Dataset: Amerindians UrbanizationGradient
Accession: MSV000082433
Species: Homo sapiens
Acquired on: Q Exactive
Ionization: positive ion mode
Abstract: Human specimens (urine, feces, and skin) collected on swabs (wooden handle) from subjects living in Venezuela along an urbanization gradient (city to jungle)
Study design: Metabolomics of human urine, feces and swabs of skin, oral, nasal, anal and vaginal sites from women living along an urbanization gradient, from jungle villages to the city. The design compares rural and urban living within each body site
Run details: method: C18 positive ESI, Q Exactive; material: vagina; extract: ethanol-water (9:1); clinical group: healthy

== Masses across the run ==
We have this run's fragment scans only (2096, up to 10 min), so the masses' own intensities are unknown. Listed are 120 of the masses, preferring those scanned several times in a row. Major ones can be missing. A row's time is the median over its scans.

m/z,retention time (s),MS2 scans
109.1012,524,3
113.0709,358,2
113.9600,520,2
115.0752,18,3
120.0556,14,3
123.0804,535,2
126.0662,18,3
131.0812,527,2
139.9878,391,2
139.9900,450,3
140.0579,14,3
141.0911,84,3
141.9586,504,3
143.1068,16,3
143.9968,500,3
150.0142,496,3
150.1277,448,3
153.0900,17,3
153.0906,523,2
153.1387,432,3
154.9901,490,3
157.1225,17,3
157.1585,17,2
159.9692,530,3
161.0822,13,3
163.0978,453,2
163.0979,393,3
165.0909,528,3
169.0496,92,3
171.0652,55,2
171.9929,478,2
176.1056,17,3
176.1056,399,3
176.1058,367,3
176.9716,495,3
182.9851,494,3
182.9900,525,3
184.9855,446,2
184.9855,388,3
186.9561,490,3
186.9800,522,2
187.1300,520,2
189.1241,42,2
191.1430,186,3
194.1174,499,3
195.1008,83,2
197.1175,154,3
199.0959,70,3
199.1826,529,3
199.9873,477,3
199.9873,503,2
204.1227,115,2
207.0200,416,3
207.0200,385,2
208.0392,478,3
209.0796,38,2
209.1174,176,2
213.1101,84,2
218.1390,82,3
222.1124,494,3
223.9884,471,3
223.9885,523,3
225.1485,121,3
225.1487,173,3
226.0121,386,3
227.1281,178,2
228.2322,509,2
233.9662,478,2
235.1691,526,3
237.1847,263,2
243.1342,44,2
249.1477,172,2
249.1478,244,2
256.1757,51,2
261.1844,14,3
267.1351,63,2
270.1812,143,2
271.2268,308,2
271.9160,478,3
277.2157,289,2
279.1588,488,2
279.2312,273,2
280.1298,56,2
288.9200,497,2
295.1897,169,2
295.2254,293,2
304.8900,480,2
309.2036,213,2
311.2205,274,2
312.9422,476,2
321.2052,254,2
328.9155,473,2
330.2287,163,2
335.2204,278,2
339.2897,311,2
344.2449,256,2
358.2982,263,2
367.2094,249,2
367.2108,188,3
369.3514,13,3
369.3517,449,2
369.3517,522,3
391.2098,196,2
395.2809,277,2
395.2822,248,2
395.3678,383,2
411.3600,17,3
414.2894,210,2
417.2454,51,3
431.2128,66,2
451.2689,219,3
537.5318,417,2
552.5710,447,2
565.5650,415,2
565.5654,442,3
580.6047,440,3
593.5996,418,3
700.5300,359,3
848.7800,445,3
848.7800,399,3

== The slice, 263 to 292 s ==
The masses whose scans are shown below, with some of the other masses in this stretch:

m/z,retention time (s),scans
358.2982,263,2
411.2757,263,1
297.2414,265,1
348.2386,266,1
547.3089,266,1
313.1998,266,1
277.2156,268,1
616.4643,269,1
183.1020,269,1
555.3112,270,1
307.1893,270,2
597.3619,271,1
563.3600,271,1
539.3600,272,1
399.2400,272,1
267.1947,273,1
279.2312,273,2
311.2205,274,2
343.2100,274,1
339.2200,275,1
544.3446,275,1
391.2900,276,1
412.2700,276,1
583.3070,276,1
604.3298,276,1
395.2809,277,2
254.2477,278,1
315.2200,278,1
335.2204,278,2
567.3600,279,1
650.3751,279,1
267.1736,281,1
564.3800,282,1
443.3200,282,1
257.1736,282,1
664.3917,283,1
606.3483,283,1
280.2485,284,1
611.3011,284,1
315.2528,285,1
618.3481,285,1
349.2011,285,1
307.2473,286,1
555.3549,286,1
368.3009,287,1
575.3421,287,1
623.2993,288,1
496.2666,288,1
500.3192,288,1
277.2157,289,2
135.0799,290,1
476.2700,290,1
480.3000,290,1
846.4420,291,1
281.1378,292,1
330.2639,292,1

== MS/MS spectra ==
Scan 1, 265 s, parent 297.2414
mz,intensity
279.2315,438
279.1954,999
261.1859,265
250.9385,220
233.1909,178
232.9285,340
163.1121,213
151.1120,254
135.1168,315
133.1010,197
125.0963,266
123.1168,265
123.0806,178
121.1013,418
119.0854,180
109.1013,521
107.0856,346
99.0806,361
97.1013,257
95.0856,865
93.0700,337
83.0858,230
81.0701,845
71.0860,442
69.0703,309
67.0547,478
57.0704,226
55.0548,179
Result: Ion formula C18H33O3+; adduct and structure open.
Peak assignments:
- 55.0548 = C4H7+
- 57.0704 = C4H9+
- 67.0547 = C5H7+
- 69.0703 = C5H9+
- 71.0860 = C5H11+
- 81.0701 = C6H9+
- 83.0858 = C6H11+
- 93.0700 = C7H9+
- 95.0856 = C7H11+
- 97.1013 = C7H13+
- 99.0806 = C6H11O+
- 107.0856 = C8H11+
- 109.1013 = C8H13+
- 119.0854 = C9H11+
- 123.1168 = C9H15+
- 135.1168 = C10H15+
- 151.1120 = C10H15O+
- 163.1121 = C11H15O+
- 233.1909 = C16H25O+
- 279.2315 = C18H31O2+

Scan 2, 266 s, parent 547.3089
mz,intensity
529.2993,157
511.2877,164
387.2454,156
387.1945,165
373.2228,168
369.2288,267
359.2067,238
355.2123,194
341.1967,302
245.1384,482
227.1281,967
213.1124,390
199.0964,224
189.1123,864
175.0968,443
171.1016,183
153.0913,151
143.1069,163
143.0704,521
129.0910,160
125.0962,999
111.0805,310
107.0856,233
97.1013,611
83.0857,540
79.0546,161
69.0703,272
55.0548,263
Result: Tentative composition C27H47O11+.
Peak assignments:
- 55.0548 = C4H7+
- 69.0703 = C5H9+
- 79.0546 = C6H7+
- 83.0857 = C6H11+
- 97.1013 = C7H13+
- 107.0856 = C8H11+
- 111.0805 = C7H11O+
- 129.0910 = C7H13O2+
- 143.0704 = C7H11O3+
- 143.1069 = C8H15O2+
- 153.0913 = C9H13O2+
- 171.1016 = C9H15O3+
- 175.0968 = C8H15O4+
- 189.1123 = C9H17O4+
- 199.0964 = C10H15O4+
- 213.1124 = C11H17O4+
- 227.1281 = C12H19O4+
- 245.1384 = C12H21O5+
- 341.1967 = C18H29O6+
- 355.2123 = C19H31O6+
- 359.2067 = C18H31O7+
- 369.2288 = C20H33O6+
- 373.2228 = C19H33O7+
- 511.2877 = C27H43O9+
- 529.2993 = C27H45O10+

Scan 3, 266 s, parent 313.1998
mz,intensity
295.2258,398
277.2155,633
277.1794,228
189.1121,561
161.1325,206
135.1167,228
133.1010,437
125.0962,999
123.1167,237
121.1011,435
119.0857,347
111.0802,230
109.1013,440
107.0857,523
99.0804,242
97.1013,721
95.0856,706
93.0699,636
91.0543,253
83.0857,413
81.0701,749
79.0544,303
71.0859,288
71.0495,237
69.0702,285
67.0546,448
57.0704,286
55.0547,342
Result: Tentative composition C17H29O5+.
Peak assignments:
- 55.0547 = C4H7+
- 57.0704 = C4H9+
- 67.0546 = C5H7+
- 69.0702 = C5H9+
- 71.0495 = C4H7O+
- 71.0859 = C5H11+
- 79.0544 = C6H7+
- 81.0701 = C6H9+
- 83.0857 = C6H11+
- 91.0543 = C7H7+
- 93.0699 = C7H9+
- 95.0856 = C7H11+
- 97.1013 = C7H13+
- 99.0804 = C6H11O+
- 107.0857 = C8H11+
- 109.1013 = C8H13+
- 111.0802 = C7H11O+
- 119.0857 = C9H11+
- 123.1167 = C9H15+
- 135.1167 = C10H15+
- 161.1325 = C12H17+
- 189.1121 = C9H17O4+
- 277.1794 = C17H25O3+

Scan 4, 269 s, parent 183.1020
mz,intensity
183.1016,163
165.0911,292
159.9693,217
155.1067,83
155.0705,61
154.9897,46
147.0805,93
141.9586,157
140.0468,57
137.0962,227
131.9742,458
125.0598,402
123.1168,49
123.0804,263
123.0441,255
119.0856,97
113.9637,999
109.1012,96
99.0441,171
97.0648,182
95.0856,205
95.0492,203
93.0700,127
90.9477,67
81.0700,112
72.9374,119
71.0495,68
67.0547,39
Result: Ion C10H15O3+, likely [M+H]+ of C10H14O3; structure open.
Peak assignments:
- 71.0495 = C4H7O+
- 81.0700 = C6H9+
- 93.0700 = C7H9+
- 95.0492 = C6H7O+
- 95.0856 = C7H11+
- 97.0648 = C6H9O+
- 99.0441 = C5H7O2+
- 109.1012 = C8H13+
- 119.0856 = C9H11+
- 123.0441 = C7H7O2+
- 125.0598 = C7H9O2+
- 137.0962 = C9H13O+
- 147.0805 = C10H11O+
- 155.0705 = C8H11O3+
- 155.1067 = C9H15O2+
- 165.0911 = C10H13O2+
- 183.1016 = precursor

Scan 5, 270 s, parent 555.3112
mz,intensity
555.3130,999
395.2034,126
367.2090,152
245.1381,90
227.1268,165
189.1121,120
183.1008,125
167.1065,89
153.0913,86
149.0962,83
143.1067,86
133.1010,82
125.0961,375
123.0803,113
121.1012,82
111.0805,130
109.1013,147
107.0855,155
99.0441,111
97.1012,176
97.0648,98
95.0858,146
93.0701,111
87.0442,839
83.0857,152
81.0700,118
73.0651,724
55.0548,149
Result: Tentative composition C27H48NaO10+.
Peak assignments:
- 55.0548 = C4H7+
- 73.0651 = C4H9O+
- 81.0700 = C6H9+
- 83.0857 = C6H11+
- 87.0442 = C4H7O2+
- 93.0701 = C7H9+
- 95.0858 = C7H11+
- 97.0648 = C6H9O+
- 97.1012 = C7H13+
- 99.0441 = C5H7O2+
- 107.0855 = C8H11+
- 109.1013 = C8H13+
- 111.0805 = C7H11O+
- 143.1067 = C8H15O2+
- 149.0962 = C10H13O+
- 153.0913 = C9H13O2+
- 167.1065 = C10H15O2+
- 183.1008 = C10H15O3+
- 189.1121 = C9H17O4+
- 245.1381 = C12H21O5+
- 367.2090 = C18H32NaO6+
- 395.2034 = C19H32NaO7+
- 555.3130 = precursor

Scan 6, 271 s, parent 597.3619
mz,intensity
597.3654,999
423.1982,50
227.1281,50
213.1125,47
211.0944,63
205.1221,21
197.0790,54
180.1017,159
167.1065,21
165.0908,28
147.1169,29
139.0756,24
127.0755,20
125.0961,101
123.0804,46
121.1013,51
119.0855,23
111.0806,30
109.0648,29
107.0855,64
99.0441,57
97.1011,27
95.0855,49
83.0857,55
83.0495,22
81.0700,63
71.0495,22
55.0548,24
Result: Tentatively Stercobilinogen, CCC1C(=O)NC(Cc2[nH]c(Cc3[nH]c(CC4NC(=O)C(C)C4CC)c(C)c3CCC(=O)O)c(CCC(=O)O)c2C)C1C (C33H48N4O6, [M+H]+). This scan alone may not settle the call.
Candidates for C33H48N4O6 [M+H]+, with the chance of each:
- Stercobilinogen, CCC1C(=O)NC(Cc2[nH]c(Cc3[nH]c(CC4NC(=O)C(C)C4CC)c(C)c3CCC(=O)O)c(CCC(=O)O)c2C)C1C 0.64
- none of these 0.36
Peak assignments:
- 55.0548 = C4H7+
- 71.0495 = C4H7O+
- 81.0700 = C6H9+
- 83.0495 = C5H7O+
- 83.0857 = C6H11+
- 95.0855 = C7H11+
- 97.1011 = C7H13+
- 99.0441 = C5H7O2+
- 107.0855 = C8H11+
- 109.0648 = C7H9O+
- 111.0806 = C7H11O+
- 119.0855 = C9H11+
- 127.0755 = C7H11O2+
- 139.0756 = C8H11O2+
- 147.1169 = C11H15+
- 165.0908 = C10H13O2+
- 167.1065 = C10H15O2+
- 180.1017 = C10H14NO2+
- 197.0790 = C8H11N3O3+•
- 205.1221 = C13H17O2+
- 211.0944 = C9H13N3O3+•
- 597.3654 = precursor

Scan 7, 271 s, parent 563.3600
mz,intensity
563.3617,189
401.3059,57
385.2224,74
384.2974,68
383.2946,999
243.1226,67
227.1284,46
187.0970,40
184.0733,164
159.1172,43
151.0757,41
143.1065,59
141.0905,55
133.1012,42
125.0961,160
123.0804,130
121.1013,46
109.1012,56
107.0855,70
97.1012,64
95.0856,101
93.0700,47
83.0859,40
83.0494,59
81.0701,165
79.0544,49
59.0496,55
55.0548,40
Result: Candidate ion formulas, none certain: C32H51O8+, score 0.18. Mass differences fit C6H12O6 to 383.2946. Small ions: 109.1012 C8H13+, 107.0855 C8H11+, 97.1012 C7H13+, 95.0856 C7H11+, 81.0701 C6H9+, 59.0496 C3H7O+.

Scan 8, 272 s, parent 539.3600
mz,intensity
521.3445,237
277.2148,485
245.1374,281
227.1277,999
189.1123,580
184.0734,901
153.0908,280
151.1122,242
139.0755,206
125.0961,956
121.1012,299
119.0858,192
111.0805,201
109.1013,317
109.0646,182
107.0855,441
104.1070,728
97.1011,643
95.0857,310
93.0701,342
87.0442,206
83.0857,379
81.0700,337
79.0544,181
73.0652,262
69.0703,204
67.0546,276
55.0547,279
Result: Small ions: 151.1122 C10H15O+, 119.0858 C9H11+, 109.1013 C8H13+, 107.0855 C8H11+, 104.1070 C5H14NO+, 97.1011 C7H13+, 95.0857 C7H11+, 93.0701 C7H9+, 87.0442 C4H7O2+, 83.0857 C6H11+, 81.0700 C6H9+, 79.0544 C6H7+, 73.0652 C4H9O+, 69.0703 C5H9+, 67.0546 C5H7+, 55.0547 C4H7+. Commonly read as 104.1070 (choline), though other structures fit.

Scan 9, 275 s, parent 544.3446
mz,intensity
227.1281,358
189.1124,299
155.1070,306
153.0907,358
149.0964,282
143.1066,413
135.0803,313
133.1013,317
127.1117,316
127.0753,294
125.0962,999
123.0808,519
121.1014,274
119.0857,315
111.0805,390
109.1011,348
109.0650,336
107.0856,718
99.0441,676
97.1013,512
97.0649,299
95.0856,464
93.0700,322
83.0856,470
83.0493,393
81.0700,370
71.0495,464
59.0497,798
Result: Ion C28H50NO9+, likely [M+NH4]+ of C28H46O9; structure open.
Peak assignments:
- 59.0497 = C3H7O+
- 71.0495 = C4H7O+
- 81.0700 = C6H9+
- 83.0493 = C5H7O+
- 83.0856 = C6H11+
- 93.0700 = C7H9+
- 95.0856 = C7H11+
- 97.0649 = C6H9O+
- 97.1013 = C7H13+
- 99.0441 = C5H7O2+
- 107.0856 = C8H11+
- 109.0650 = C7H9O+
- 109.1011 = C8H13+
- 111.0805 = C7H11O+
- 119.0857 = C9H11+
- 127.0753 = C7H11O2+
- 127.1117 = C8H15O+
- 135.0803 = C9H11O+
- 143.1066 = C8H15O2+
- 149.0964 = C10H13O+
- 153.0907 = C9H13O2+
- 155.1070 = C9H15O2+
- 189.1124 = C9H17O4+
- 227.1281 = C12H19O4+

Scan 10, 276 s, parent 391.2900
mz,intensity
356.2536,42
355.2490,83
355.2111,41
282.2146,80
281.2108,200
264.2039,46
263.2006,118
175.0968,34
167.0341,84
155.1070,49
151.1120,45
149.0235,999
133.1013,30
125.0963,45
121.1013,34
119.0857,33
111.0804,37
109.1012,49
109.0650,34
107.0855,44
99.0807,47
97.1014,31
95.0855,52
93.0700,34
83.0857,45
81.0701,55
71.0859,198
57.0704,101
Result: Small ions: 95.0855 C7H11+, 81.0701 C6H9+, 71.0859 C5H11+, 57.0704 C4H9+.

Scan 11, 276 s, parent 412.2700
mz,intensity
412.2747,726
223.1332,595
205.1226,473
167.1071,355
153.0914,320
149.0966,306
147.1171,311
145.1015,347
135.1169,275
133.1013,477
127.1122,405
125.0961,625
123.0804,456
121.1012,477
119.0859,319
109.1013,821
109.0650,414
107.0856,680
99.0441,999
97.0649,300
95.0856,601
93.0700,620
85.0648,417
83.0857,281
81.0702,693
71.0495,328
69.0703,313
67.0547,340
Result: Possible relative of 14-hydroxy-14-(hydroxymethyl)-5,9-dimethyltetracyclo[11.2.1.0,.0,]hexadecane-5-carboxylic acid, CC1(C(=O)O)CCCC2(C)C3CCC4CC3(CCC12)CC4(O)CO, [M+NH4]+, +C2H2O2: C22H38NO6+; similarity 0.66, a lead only. Candidate ion formulas, none certain: C22H38NO6+, score 0.67. Assuming C22H38NO6+: assigned ions: 223.1332 C13H19O3+, 205.1226 C13H17O2+, 167.1071 C10H15O2+, 153.0914 C9H13O2+, 149.0966 C10H13O+, 147.1171 C11H15+, 145.1015 C11H13+, 135.1169 C10H15+, 127.1122 C8H15O+, 119.0859 C9H11+, 109.1013 C8H13+, 109.0650 C7H9O+, 107.0856 C8H11+, 99.0441 C5H7O2+, 97.0649 C6H9O+, 95.0856 C7H11+, 93.0700 C7H9+, 85.0648 C5H9O+, 83.0857 C6H11+, 81.0702 C6H9+, 71.0495 C4H7O+, 69.0703 C5H9+, 67.0547 C5H7+.

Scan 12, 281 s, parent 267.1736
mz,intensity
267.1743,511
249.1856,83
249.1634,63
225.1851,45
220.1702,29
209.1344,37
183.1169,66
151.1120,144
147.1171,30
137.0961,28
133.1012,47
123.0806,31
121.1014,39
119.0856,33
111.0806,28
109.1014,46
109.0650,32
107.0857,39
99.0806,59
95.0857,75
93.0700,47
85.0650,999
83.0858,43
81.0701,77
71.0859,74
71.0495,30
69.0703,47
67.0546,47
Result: Tentative composition C19H23O+.
Peak assignments:
- 67.0546 = C5H7+
- 69.0703 = C5H9+
- 71.0859 = C5H11+
- 81.0701 = C6H9+
- 83.0858 = C6H11+
- 85.0650 = C5H9O+
- 93.0700 = C7H9+
- 95.0857 = C7H11+
- 99.0806 = C6H11O+
- 109.1014 = C8H13+
- 151.1120 = C10H15O+
- 183.1169 = C14H15+
- 249.1634 = C19H21+
- 267.1743 = precursor

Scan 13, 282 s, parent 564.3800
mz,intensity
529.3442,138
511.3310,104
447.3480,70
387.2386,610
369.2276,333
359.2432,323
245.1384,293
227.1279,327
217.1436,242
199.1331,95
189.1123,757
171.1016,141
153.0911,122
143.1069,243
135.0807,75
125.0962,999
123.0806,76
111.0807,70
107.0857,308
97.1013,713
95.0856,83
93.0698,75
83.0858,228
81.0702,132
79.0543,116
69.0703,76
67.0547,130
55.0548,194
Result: Mass differences fit H2O + NH3 to 529.3442. Small ions: 107.0857 C8H11+, 97.1013 C7H13+, 95.0856 C7H11+, 93.0698 C7H9+, 83.0858 C6H11+, 81.0702 C6H9+, 79.0543 C6H7+, 69.0703 C5H9+, 67.0547 C5H7+, 55.0548 C4H7+.

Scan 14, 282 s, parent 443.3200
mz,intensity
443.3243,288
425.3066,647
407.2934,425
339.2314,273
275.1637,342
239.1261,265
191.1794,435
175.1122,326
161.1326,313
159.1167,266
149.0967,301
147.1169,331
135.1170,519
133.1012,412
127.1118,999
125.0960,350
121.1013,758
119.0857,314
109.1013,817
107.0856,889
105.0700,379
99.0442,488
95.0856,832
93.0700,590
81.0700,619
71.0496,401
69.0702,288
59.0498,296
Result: Candidate ion formulas, none certain: C25H47O4S+, score 0.21. Small ions: 161.1326 C12H17+, 159.1167 C12H15+, 149.0967 C10H13O+, 147.1169 C11H15+, 135.1170 C10H15+, 119.0857 C9H11+, 109.1013 C8H13+, 107.0856 C8H11+, 105.0700 C8H9+, 95.0856 C7H11+, 93.0700 C7H9+, 81.0700 C6H9+, 71.0496 C4H7O+, 69.0702 C5H9+, 59.0498 C3H7O+.

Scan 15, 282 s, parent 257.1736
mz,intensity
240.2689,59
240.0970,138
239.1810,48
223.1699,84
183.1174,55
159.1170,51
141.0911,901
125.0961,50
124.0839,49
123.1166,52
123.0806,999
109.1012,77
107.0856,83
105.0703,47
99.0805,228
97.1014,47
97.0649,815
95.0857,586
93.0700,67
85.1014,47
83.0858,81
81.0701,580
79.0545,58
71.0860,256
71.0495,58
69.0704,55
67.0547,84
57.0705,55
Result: Ion C14H25O4+, likely [M+H]+ of C14H24O4; structure open.
Peak assignments:
- 57.0705 = C4H9+
- 67.0547 = C5H7+
- 69.0704 = C5H9+
- 71.0495 = C4H7O+
- 71.0860 = C5H11+
- 79.0545 = C6H7+
- 81.0701 = C6H9+
- 83.0858 = C6H11+
- 85.1014 = C6H13+
- 93.0700 = C7H9+
- 95.0857 = C7H11+
- 97.0649 = C6H9O+
- 97.1014 = C7H13+
- 99.0805 = C6H11O+
- 105.0703 = C8H9+
- 107.0856 = C8H11+
- 109.1012 = C8H13+
- 123.1166 = C9H15+
- 141.0911 = C8H13O2+
- 159.1170 = C12H15+

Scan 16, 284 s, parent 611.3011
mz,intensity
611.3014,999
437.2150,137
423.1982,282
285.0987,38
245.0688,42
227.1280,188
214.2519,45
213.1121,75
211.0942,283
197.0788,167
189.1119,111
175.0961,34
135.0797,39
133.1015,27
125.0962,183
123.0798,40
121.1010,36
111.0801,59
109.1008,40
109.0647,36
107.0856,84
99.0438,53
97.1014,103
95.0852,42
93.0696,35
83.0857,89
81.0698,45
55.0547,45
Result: Tentative composition C29H48NaO12+.
Peak assignments:
- 55.0547 = C4H7+
- 81.0698 = C6H9+
- 83.0857 = C6H11+
- 93.0696 = C7H9+
- 95.0852 = C7H11+
- 97.1014 = C7H13+
- 99.0438 = C5H7O2+
- 107.0856 = C8H11+
- 109.0647 = C7H9O+
- 109.1008 = C8H13+
- 111.0801 = C7H11O+
- 135.0797 = C9H11O+
- 175.0961 = C8H15O4+
- 189.1119 = C9H17O4+
- 197.0788 = C8H14NaO4+
- 211.0942 = C9H16NaO4+
- 213.1121 = C11H17O4+
- 227.1280 = C12H19O4+
- 285.0987 = C13H17O7+
- 423.1982 = C20H32NaO8+
- 611.3014 = precursor

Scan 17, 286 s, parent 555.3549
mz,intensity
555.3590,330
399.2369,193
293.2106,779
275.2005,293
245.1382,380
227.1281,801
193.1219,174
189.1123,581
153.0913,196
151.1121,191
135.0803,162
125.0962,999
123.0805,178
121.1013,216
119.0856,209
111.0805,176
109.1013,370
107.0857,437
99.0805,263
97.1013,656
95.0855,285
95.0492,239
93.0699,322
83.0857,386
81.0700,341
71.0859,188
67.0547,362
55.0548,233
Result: Tentative composition C30H51O9+. This scan alone may not settle the call.
Peak assignments:
- 55.0548 = C4H7+
- 67.0547 = C5H7+
- 71.0859 = C5H11+
- 81.0700 = C6H9+
- 83.0857 = C6H11+
- 93.0699 = C7H9+
- 95.0492 = C6H7O+
- 95.0855 = C7H11+
- 97.1013 = C7H13+
- 99.0805 = C6H11O+
- 107.0857 = C8H11+
- 109.1013 = C8H13+
- 111.0805 = C7H11O+
- 119.0856 = C9H11+
- 135.0803 = C9H11O+
- 151.1121 = C10H15O+
- 153.0913 = C9H13O2+
- 189.1123 = C9H17O4+
- 193.1219 = C12H17O2+
- 227.1281 = C12H19O4+
- 245.1382 = C12H21O5+
- 275.2005 = C18H27O2+
- 293.2106 = C18H29O3+
- 399.2369 = C21H35O7+
- 555.3590 = precursor

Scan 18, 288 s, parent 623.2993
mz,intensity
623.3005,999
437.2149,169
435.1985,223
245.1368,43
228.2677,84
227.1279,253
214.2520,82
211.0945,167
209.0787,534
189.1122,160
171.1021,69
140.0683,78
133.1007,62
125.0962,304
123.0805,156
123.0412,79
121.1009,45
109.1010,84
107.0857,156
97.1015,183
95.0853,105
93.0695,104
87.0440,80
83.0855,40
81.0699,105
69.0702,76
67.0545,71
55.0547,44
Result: Small ions: 109.1010 C8H13+, 107.0857 C8H11+, 97.1015 C7H13+, 95.0853 C7H11+, 93.0695 C7H9+, 87.0440 C4H7O2+, 83.0855 C6H11+, 81.0699 C6H9+, 69.0702 C5H9+, 67.0545 C5H7+, 55.0547 C4H7+.

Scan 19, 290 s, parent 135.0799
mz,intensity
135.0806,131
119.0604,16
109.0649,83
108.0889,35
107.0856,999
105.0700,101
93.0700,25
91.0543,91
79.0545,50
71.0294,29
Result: Ion C9H11O+, likely [M+H]+ of C9H10O; structure open. Class: Benzene and substituted derivatives.
Candidates for C9H10O [M+H]+, with the chance of each:
- 3,4-Dimethylbenzaldehyde, Cc1ccc(C=O)cc1C 0.15
- 2,4-Dimethylbenzaldehyde, Cc1ccc(C=O)c(C)c1 0.07
- 3,5-Dimethylbenzaldehyde, Cc1cc(C)cc(C=O)c1 0.04
- none of these 0.74
Peak assignments:
- 79.0545 = C6H7+
- 91.0543 = C7H7+
- 105.0700 = C8H9+
- 107.0856 = C8H11+
- 109.0649 = C7H9O+
- 135.0806 = precursor

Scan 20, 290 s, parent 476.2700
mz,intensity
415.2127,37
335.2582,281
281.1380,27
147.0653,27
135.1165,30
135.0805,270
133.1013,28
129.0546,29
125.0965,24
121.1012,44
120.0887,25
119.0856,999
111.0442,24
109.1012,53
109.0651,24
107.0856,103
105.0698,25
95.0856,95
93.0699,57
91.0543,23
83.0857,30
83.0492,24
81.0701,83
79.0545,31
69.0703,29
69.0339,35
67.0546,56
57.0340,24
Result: Candidate ion formulas, none certain: C23H42NO7S+, score 0.11. Small ions: 119.0856 C9H11+, 109.1012 C8H13+, 107.0856 C8H11+, 95.0856 C7H11+, 93.0699 C7H9+, 81.0701 C6H9+, 67.0546 C5H7+.

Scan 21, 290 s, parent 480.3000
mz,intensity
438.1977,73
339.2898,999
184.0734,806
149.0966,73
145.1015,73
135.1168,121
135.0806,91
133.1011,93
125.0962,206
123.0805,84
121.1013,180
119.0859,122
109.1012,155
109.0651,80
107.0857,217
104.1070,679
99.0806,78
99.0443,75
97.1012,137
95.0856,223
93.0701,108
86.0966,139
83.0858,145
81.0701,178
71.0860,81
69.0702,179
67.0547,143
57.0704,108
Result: Candidate ion formulas, none certain: C23H48NO5P2+, score 0.11. Small ions: 149.0966 C10H13O+, 145.1015 C11H13+, 135.1168 C10H15+, 119.0859 C9H11+, 109.1012 C8H13+, 107.0857 C8H11+, 104.1070 C5H14NO+, 97.1012 C7H13+, 95.0856 C7H11+, 93.0701 C7H9+, 86.0966 C5H12N+, 83.0858 C6H11+, 81.0701 C6H9+, 71.0860 C5H11+, 69.0702 C5H9+, 67.0547 C5H7+, 57.0704 C4H9+. Commonly read as 104.1070 (choline), though other structures fit.

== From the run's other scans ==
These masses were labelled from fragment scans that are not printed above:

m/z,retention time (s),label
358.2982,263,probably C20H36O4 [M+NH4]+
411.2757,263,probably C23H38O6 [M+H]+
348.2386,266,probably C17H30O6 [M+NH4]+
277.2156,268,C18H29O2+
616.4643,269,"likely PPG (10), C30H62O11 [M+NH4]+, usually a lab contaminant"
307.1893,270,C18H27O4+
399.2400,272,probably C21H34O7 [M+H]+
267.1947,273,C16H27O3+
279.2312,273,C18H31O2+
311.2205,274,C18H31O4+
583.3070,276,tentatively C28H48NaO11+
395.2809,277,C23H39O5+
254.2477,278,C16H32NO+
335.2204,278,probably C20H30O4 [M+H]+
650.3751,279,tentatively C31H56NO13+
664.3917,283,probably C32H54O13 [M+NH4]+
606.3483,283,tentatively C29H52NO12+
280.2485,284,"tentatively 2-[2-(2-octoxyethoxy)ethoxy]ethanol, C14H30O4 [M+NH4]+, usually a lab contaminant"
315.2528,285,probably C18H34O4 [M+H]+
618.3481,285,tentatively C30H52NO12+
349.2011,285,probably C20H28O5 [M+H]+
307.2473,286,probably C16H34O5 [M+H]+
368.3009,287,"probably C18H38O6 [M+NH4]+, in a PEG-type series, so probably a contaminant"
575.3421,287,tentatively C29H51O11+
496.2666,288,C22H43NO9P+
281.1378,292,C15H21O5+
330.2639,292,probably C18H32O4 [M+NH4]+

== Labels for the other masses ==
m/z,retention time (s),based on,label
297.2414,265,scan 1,C18H33O3+
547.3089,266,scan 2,tentatively C27H47O11+
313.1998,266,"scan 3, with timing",probably [M+H-H2O]+ of the molecule that gives 348.2386 (C17H30O6)
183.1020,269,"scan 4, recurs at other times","probably C10H14O3 [M+H]+ (perhaps background, or a peak's tail)"
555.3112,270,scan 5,tentatively C27H48NaO10+
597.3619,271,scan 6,"tentatively Stercobilinogen, C33H48N4O6 [M+H]+"
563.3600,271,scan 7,unknown
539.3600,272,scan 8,unknown
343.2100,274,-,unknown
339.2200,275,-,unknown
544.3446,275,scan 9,probably C28H46O9 [M+NH4]+
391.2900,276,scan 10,unknown
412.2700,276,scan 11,unknown
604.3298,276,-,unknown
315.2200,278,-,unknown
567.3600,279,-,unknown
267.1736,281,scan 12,tentatively C19H23O+
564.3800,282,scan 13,unknown
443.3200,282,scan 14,unknown
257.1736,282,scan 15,probably C14H24O4 [M+H]+
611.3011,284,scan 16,tentatively C29H48NaO12+
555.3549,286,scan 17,tentatively C30H51O9+
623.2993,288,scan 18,unknown
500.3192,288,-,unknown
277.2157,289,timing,probably [M+H-2H2O]+ of the molecule that gives 330.2639 (C18H32O4)
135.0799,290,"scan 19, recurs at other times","probably C9H10O [M+H]+ (perhaps background, or a peak's tail)"
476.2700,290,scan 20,unknown
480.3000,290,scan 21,unknown
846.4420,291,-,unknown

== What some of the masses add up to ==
- At 266 s, 2 masses probably come from one molecule, C17H30O6: 348.2386 [M+NH4]+ and 313.1998 [M+H-H2O]+.
- At 292 s, 2 masses probably come from one molecule, C18H32O4: 330.2639 [M+NH4]+ and 277.2157 [M+H-2H2O]+.